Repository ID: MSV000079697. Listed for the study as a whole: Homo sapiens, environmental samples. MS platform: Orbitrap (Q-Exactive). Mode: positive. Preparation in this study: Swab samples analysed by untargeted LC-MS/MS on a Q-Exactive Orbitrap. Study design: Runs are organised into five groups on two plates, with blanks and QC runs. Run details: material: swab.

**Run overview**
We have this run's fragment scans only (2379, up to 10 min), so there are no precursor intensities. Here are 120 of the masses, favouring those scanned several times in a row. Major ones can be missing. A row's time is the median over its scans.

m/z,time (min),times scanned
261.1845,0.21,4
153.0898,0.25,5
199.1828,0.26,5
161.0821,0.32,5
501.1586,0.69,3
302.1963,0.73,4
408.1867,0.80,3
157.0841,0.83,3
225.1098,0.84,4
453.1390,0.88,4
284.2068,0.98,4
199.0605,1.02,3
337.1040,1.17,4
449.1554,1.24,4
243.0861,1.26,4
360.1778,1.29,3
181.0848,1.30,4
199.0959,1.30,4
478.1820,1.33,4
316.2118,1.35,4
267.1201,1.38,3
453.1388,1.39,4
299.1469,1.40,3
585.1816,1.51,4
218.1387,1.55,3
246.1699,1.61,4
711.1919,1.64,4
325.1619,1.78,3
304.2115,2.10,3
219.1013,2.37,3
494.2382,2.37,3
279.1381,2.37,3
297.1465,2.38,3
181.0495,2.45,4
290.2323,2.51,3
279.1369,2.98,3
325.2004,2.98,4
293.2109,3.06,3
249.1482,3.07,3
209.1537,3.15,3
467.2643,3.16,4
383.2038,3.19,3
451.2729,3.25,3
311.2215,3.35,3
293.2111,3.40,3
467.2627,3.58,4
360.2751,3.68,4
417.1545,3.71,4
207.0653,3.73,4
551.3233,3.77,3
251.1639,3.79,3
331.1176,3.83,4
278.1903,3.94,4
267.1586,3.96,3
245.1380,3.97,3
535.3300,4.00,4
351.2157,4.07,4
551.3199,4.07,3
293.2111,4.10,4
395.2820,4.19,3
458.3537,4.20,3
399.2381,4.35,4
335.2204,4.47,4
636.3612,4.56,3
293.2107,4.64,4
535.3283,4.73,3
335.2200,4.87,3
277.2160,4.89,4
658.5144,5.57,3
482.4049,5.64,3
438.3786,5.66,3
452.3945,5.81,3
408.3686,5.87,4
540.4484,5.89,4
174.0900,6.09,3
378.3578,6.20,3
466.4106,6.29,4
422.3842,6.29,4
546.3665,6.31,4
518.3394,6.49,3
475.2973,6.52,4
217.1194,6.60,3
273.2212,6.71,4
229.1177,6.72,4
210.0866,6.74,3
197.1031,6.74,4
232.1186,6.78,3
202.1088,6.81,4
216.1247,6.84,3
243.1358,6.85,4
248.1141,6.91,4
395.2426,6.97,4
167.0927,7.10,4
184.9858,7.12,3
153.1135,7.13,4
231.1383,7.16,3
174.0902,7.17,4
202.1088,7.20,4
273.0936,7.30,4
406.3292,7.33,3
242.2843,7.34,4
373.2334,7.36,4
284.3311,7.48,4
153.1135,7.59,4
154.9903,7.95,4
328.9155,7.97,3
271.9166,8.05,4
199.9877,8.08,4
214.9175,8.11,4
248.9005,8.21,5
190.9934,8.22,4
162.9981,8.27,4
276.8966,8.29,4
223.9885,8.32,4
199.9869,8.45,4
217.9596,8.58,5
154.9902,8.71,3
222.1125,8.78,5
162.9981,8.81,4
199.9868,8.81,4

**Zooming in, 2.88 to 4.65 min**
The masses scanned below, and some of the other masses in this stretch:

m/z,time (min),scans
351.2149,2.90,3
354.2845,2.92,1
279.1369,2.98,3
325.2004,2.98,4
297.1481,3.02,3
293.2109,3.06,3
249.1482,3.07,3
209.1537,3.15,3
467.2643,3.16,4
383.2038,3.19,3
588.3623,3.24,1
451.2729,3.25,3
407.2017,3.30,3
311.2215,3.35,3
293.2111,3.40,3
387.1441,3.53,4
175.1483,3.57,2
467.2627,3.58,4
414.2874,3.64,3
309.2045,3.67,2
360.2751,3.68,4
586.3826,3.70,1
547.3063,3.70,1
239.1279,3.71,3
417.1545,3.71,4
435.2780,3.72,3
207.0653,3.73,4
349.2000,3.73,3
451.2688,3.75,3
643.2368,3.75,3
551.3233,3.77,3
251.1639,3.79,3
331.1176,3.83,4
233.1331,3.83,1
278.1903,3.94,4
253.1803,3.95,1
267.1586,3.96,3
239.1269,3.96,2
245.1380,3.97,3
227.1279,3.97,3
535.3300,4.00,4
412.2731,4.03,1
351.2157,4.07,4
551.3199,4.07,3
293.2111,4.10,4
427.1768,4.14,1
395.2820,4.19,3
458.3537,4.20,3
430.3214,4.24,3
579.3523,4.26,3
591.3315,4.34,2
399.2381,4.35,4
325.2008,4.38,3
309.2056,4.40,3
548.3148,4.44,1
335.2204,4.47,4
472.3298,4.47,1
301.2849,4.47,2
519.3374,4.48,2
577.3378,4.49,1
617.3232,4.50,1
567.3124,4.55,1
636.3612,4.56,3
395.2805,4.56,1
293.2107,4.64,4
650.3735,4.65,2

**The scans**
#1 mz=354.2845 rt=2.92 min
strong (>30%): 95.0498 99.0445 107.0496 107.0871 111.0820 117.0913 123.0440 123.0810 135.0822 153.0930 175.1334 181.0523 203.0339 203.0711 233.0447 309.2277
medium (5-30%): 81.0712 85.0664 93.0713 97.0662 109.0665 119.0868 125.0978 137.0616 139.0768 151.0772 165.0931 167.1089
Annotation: Composition C17H40NO6+; not identified further. A better scan would help confirm this.

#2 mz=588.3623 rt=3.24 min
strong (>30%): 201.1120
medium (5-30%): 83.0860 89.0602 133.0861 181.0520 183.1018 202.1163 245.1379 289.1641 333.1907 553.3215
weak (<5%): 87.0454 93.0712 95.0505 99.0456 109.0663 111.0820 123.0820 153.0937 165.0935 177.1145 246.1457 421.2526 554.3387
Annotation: By mass alone: 133.0861 C6H13O3+, 89.0602 C4H9O2+, 83.0860 C6H11+. Often a marker: 89.0602 (polyethylene glycol unit); isomers are possible.

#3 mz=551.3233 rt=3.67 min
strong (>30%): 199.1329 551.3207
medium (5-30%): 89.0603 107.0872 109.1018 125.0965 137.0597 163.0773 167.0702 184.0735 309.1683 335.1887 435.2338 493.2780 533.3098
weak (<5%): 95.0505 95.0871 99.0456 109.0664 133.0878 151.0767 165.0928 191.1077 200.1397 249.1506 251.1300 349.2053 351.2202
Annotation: By mass alone: 109.1018 C8H13+, 89.0603 C4H9O2+. Often a marker: 89.0603 (polyethylene glycol unit); isomers are possible.

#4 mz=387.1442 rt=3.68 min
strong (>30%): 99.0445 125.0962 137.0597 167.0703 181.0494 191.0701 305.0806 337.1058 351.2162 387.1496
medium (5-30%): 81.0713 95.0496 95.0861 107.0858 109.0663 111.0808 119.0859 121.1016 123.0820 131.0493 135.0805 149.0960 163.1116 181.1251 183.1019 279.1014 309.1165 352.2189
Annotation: By mass alone: 149.0960 C10H13O+, 121.1016 C9H13+, 119.0859 C9H11+, 111.0808 C7H11O+, 107.0858 C8H11+, 99.0445 C5H7O2+, 95.0861 C7H11+, 95.0496 C6H7O+.

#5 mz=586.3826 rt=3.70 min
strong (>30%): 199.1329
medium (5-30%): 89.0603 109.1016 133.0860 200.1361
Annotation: Ion C27H56NO12+, likely [M+NH4]+ of C27H52O12; structure open. Confidence 0.78.
Peak assignments: 199.1329: C11H19O3+; 133.0860: C6H13O3+; 109.1016: C8H13+; 89.0603: C4H9O2+

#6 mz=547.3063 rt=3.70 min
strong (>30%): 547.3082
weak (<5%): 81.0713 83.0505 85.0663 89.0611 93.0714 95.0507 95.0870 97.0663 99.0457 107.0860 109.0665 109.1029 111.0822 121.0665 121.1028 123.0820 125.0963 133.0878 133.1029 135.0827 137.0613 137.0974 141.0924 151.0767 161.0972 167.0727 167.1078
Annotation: By mass alone: 107.0860 C8H11+.

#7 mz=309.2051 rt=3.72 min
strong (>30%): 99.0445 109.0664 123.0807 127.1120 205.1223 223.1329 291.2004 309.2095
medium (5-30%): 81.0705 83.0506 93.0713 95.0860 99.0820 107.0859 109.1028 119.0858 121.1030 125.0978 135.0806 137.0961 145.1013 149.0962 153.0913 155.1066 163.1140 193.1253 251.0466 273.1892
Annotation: By mass alone: 155.1066 C9H15O2+, 149.0962 C10H13O+, 145.1013 C11H13+, 137.0961 C9H13O+, 127.1120 C8H15O+, 119.0858 C9H11+, 107.0859 C8H11+, 99.0445 C5H7O2+, 95.0860 C7H11+, 81.0705 C6H9+. Tentative formulas, best first: C18H29O4+ 0.11. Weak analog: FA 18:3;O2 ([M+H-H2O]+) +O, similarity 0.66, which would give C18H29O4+.

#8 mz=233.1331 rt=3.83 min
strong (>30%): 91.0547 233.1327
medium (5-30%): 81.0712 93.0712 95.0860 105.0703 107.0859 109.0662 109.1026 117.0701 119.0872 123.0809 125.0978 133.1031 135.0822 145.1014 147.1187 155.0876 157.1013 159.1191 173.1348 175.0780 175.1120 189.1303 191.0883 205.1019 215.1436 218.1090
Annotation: Composition C18H17+; not identified further.

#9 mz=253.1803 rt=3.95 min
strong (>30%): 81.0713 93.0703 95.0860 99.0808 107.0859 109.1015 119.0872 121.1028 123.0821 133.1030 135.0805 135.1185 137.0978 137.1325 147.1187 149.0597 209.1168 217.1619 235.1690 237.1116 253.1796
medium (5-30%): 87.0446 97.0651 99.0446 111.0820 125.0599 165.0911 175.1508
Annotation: Ion C15H25O3+, likely [M+H]+ of C15H24O3; structure open. Confidence 0.84.
Peak assignments: 253.1796: C15H25O3+ (precursor); 235.1690: C15H23O2+ (H2O lost); 209.1168: C12H17O3+ (C3H8 lost); 165.0911: C10H13O2+ (C5H12O lost); 137.1325: C10H17+ (C5H8O3 lost); 125.0599: C7H9O2+ (C8H16O lost); 109.1015: C8H13+ (C7H12O3 lost); 107.0859: C8H11+ (C7H14O3 lost); 99.0808: C6H11O+ (C9H14O2 lost); 99.0446: C5H7O2+ (C10H18O lost); 97.0651: C6H9O+ (C9H16O2 lost); 95.0860: C7H11+ (C8H14O3 lost); 93.0703: C7H9+ (C8H16O3 lost); 87.0446: C4H7O2+ (C11H18O lost)

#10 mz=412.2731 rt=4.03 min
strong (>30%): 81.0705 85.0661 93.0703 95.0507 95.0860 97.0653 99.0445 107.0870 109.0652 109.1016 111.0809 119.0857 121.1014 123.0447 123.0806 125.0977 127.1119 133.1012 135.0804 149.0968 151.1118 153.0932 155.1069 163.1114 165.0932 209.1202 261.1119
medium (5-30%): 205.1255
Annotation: By mass alone: 155.1069 C9H15O2+, 151.1118 C10H15O+, 149.0968 C10H13O+, 133.1012 C10H13+, 127.1119 C8H15O+, 123.0447 C7H7O2+, 121.1014 C9H13+, 119.0857 C9H11+, 111.0809 C7H11O+, 109.1016 C8H13+, 109.0652 C7H9O+, 99.0445 C5H7O2+, 97.0653 C6H9O+, 95.0860 C7H11+, 93.0703 C7H9+, 81.0705 C6H9+.

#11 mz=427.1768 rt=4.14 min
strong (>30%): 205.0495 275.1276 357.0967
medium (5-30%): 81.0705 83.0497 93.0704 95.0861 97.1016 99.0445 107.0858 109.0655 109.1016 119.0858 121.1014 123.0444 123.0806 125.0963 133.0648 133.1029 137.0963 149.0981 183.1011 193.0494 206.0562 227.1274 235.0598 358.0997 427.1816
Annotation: By mass alone: 137.0963 C9H13O+, 123.0444 C7H7O2+, 121.1014 C9H13+, 119.0858 C9H11+, 109.1016 C8H13+, 109.0655 C7H9O+, 107.0858 C8H11+, 99.0445 C5H7O2+, 97.1016 C7H13+, 95.0861 C7H11+, 93.0704 C7H9+, 83.0497 C5H7O+, 81.0705 C6H9+.

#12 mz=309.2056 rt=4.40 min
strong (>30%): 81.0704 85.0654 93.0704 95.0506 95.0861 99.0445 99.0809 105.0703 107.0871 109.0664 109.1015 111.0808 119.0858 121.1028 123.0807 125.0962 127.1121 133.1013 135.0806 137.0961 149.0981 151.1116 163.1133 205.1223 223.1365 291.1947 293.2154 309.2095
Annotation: Precursor loses H2O to 291.1947. By mass alone: 151.1116 C10H15O+, 137.0961 C9H13O+, 133.1013 C10H13+, 127.1121 C8H15O+, 119.0858 C9H11+, 111.0808 C7H11O+, 109.1015 C8H13+, 105.0703 C8H9+, 99.0809 C6H11O+, 99.0445 C5H7O2+, 95.0861 C7H11+, 93.0704 C7H9+, 85.0654 C5H9O+, 81.0704 C6H9+.

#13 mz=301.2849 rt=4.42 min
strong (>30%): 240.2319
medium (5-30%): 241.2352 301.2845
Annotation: Likely lauramidopropyl dimethylamine oxide, CCCCCCCCCCCC(=O)NCCC[N+](C)(C)[O-] or a close isomer (C17H36N2O2, [M+H]+). Confidence 0.76. Likely class: Fatty Acyls.
Peak assignments: 301.2845: C17H37N2O2+ (precursor); 240.2319: C15H30NO+ (C2H7NO lost)

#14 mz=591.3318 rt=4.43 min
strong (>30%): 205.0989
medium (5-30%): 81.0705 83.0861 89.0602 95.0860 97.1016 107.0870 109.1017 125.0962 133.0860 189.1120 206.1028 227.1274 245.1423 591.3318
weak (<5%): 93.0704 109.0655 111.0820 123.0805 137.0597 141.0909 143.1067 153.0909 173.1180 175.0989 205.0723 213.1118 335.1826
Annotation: By mass alone: 133.0860 C6H13O3+, 109.1017 C8H13+, 97.1016 C7H13+, 95.0860 C7H11+, 89.0602 C4H9O2+, 83.0861 C6H11+, 81.0705 C6H9+.

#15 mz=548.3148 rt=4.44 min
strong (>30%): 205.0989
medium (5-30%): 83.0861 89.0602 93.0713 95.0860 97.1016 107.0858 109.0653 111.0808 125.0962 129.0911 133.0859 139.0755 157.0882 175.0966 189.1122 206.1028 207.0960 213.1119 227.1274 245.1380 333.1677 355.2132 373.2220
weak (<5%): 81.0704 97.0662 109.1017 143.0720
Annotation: Ion formula probably C27H47O11+. The selected precursor is its M+1 isotope peak. Confidence 0.63.

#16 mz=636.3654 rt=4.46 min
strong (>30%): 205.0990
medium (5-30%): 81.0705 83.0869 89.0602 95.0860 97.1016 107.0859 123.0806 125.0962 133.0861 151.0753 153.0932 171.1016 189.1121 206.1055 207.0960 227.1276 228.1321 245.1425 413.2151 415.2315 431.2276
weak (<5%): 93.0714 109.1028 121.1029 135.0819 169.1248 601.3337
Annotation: By mass alone: 171.1016 C9H15O3+, 133.0861 C6H13O3+, 107.0859 C8H11+, 97.1016 C7H13+, 95.0860 C7H11+, 89.0602 C4H9O2+, 81.0705 C6H9+. Often a marker: 89.0602 (polyethylene glycol unit); isomers are possible.

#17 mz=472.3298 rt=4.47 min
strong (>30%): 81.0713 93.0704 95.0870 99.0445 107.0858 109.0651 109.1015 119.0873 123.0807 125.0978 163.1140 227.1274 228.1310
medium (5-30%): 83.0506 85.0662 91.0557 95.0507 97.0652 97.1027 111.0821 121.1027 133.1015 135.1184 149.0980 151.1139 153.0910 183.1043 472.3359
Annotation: By mass alone: 133.1015 C10H13+, 109.1015 C8H13+, 109.0651 C7H9O+, 107.0858 C8H11+, 99.0445 C5H7O2+, 97.0652 C6H9O+, 93.0704 C7H9+.

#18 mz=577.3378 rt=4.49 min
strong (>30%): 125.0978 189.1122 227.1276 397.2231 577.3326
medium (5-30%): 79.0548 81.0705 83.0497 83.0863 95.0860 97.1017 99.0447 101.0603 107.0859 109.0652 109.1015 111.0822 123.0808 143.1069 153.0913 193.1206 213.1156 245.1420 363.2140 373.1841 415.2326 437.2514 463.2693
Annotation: By mass alone: 143.1069 C8H15O2+, 109.1015 C8H13+, 109.0652 C7H9O+, 107.0859 C8H11+, 101.0603 C5H9O2+, 99.0447 C5H7O2+, 97.1017 C7H13+, 95.0860 C7H11+, 83.0863 C6H11+, 83.0497 C5H7O+, 81.0705 C6H9+, 79.0548 C6H7+.

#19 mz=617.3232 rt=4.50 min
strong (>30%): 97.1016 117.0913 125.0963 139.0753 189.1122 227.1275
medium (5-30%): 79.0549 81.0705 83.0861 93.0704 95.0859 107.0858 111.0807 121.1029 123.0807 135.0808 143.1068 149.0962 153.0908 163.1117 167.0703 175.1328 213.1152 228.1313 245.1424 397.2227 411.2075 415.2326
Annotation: By mass alone: 163.1117 C11H15O+, 149.0962 C10H13O+, 143.1068 C8H15O2+, 117.0913 C6H13O2+, 111.0807 C7H11O+, 107.0858 C8H11+, 97.1016 C7H13+, 95.0859 C7H11+, 93.0704 C7H9+, 83.0861 C6H11+, 81.0705 C6H9+, 79.0549 C6H7+.

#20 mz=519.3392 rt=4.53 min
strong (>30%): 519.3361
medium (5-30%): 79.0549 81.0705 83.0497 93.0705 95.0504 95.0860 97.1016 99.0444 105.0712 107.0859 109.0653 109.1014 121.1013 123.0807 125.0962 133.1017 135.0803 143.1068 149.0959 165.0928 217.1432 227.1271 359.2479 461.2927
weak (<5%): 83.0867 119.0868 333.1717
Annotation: By mass alone: 143.1068 C8H15O2+, 133.1017 C10H13+, 121.1013 C9H13+, 109.1014 C8H13+, 109.0653 C7H9O+, 107.0859 C8H11+, 99.0444 C5H7O2+, 97.1016 C7H13+, 95.0860 C7H11+, 93.0705 C7H9+, 83.0497 C5H7O+, 81.0705 C6H9+, 79.0549 C6H7+.

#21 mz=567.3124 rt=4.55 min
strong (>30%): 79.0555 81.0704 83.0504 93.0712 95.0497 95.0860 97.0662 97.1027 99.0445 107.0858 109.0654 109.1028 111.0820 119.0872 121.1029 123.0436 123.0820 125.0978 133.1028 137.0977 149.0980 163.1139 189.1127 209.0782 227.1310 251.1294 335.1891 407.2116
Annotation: By mass alone: 109.0654 C7H9O+, 107.0858 C8H11+, 99.0445 C5H7O2+, 95.0860 C7H11+, 95.0497 C6H7O+, 81.0704 C6H9+.

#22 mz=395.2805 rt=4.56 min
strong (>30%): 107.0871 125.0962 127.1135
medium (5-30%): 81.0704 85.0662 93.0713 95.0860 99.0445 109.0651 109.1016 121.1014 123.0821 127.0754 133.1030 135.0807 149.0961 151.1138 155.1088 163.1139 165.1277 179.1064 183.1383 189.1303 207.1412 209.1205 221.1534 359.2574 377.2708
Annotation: Ion formula probably C23H39O5+. Another ion of the same compound would help confirm this. Confidence 0.78.
Peak assignments: 377.2708: C23H37O4+ (H2O lost); 221.1534: C14H21O2+ (C9H18O3 lost); 183.1383: C11H19O2+; 179.1064: C11H15O2+; 165.1277: C11H17O+; 149.0961: C10H13O+; 127.0754: C7H11O2+; 121.1014: C9H13+; 109.1016: C8H13+; 109.0651: C7H9O+; 99.0445: C5H7O2+; 95.0860: C7H11+; 81.0704: C6H9+

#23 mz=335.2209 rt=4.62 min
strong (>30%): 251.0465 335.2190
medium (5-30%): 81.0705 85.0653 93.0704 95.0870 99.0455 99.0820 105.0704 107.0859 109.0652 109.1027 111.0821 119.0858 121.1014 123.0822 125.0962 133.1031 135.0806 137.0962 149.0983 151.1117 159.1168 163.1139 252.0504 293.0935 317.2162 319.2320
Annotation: By mass alone: 159.1168 C12H15+, 151.1117 C10H15O+, 137.0962 C9H13O+, 121.1014 C9H13+, 119.0858 C9H11+, 109.0652 C7H9O+, 107.0859 C8H11+, 105.0704 C8H9+, 93.0704 C7H9+, 85.0653 C5H9O+, 81.0705 C6H9+.

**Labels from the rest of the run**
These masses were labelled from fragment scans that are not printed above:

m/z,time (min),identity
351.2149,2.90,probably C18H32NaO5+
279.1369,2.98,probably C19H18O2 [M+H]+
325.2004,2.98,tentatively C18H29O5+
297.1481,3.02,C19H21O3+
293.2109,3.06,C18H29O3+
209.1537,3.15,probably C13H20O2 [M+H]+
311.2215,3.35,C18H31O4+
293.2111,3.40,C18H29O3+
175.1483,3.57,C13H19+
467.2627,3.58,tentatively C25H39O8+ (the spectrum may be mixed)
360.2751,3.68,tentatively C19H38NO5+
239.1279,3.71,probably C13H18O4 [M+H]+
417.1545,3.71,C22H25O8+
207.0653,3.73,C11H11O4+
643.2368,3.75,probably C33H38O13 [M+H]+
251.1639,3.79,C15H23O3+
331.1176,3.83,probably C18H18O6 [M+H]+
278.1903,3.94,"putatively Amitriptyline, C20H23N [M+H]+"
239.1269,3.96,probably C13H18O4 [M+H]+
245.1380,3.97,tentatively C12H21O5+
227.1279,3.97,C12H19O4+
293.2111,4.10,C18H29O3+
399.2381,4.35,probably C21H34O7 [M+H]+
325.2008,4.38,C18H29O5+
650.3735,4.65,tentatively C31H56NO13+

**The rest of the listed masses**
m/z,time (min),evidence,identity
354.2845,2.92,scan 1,probably C17H40NO6+
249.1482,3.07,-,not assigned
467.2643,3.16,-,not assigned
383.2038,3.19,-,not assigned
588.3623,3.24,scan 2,not assigned
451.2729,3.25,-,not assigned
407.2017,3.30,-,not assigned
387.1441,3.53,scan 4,not assigned
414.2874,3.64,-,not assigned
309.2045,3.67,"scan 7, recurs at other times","not assigned (perhaps background, or a peak's tail)"
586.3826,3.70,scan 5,probably C27H52O12 [M+NH4]+
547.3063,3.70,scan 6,not assigned
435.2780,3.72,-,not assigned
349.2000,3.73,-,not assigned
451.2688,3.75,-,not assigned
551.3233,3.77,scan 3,not assigned
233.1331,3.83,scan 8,probably C18H17+
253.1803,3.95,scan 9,probably C15H24O3 [M+H]+
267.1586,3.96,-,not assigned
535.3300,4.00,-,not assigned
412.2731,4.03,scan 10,not assigned
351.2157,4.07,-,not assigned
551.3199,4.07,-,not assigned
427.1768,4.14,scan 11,not assigned
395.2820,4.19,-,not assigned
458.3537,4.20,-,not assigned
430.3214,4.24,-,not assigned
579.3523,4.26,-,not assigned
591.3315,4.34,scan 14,not assigned
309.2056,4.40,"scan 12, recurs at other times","not assigned (perhaps background, or a peak's tail)"
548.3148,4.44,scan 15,perhaps an isotope peak of C27H47O11+
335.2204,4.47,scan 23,not assigned
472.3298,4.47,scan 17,not assigned
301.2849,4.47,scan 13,"likely lauramidopropyl dimethylamine oxide or an isomer, C17H36N2O2 [M+H]+, usually a lab contaminant"
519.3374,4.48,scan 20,not assigned
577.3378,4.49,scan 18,not assigned
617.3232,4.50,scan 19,not assigned
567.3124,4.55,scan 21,not assigned
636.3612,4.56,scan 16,not assigned
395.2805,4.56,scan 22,tentatively C23H39O5+
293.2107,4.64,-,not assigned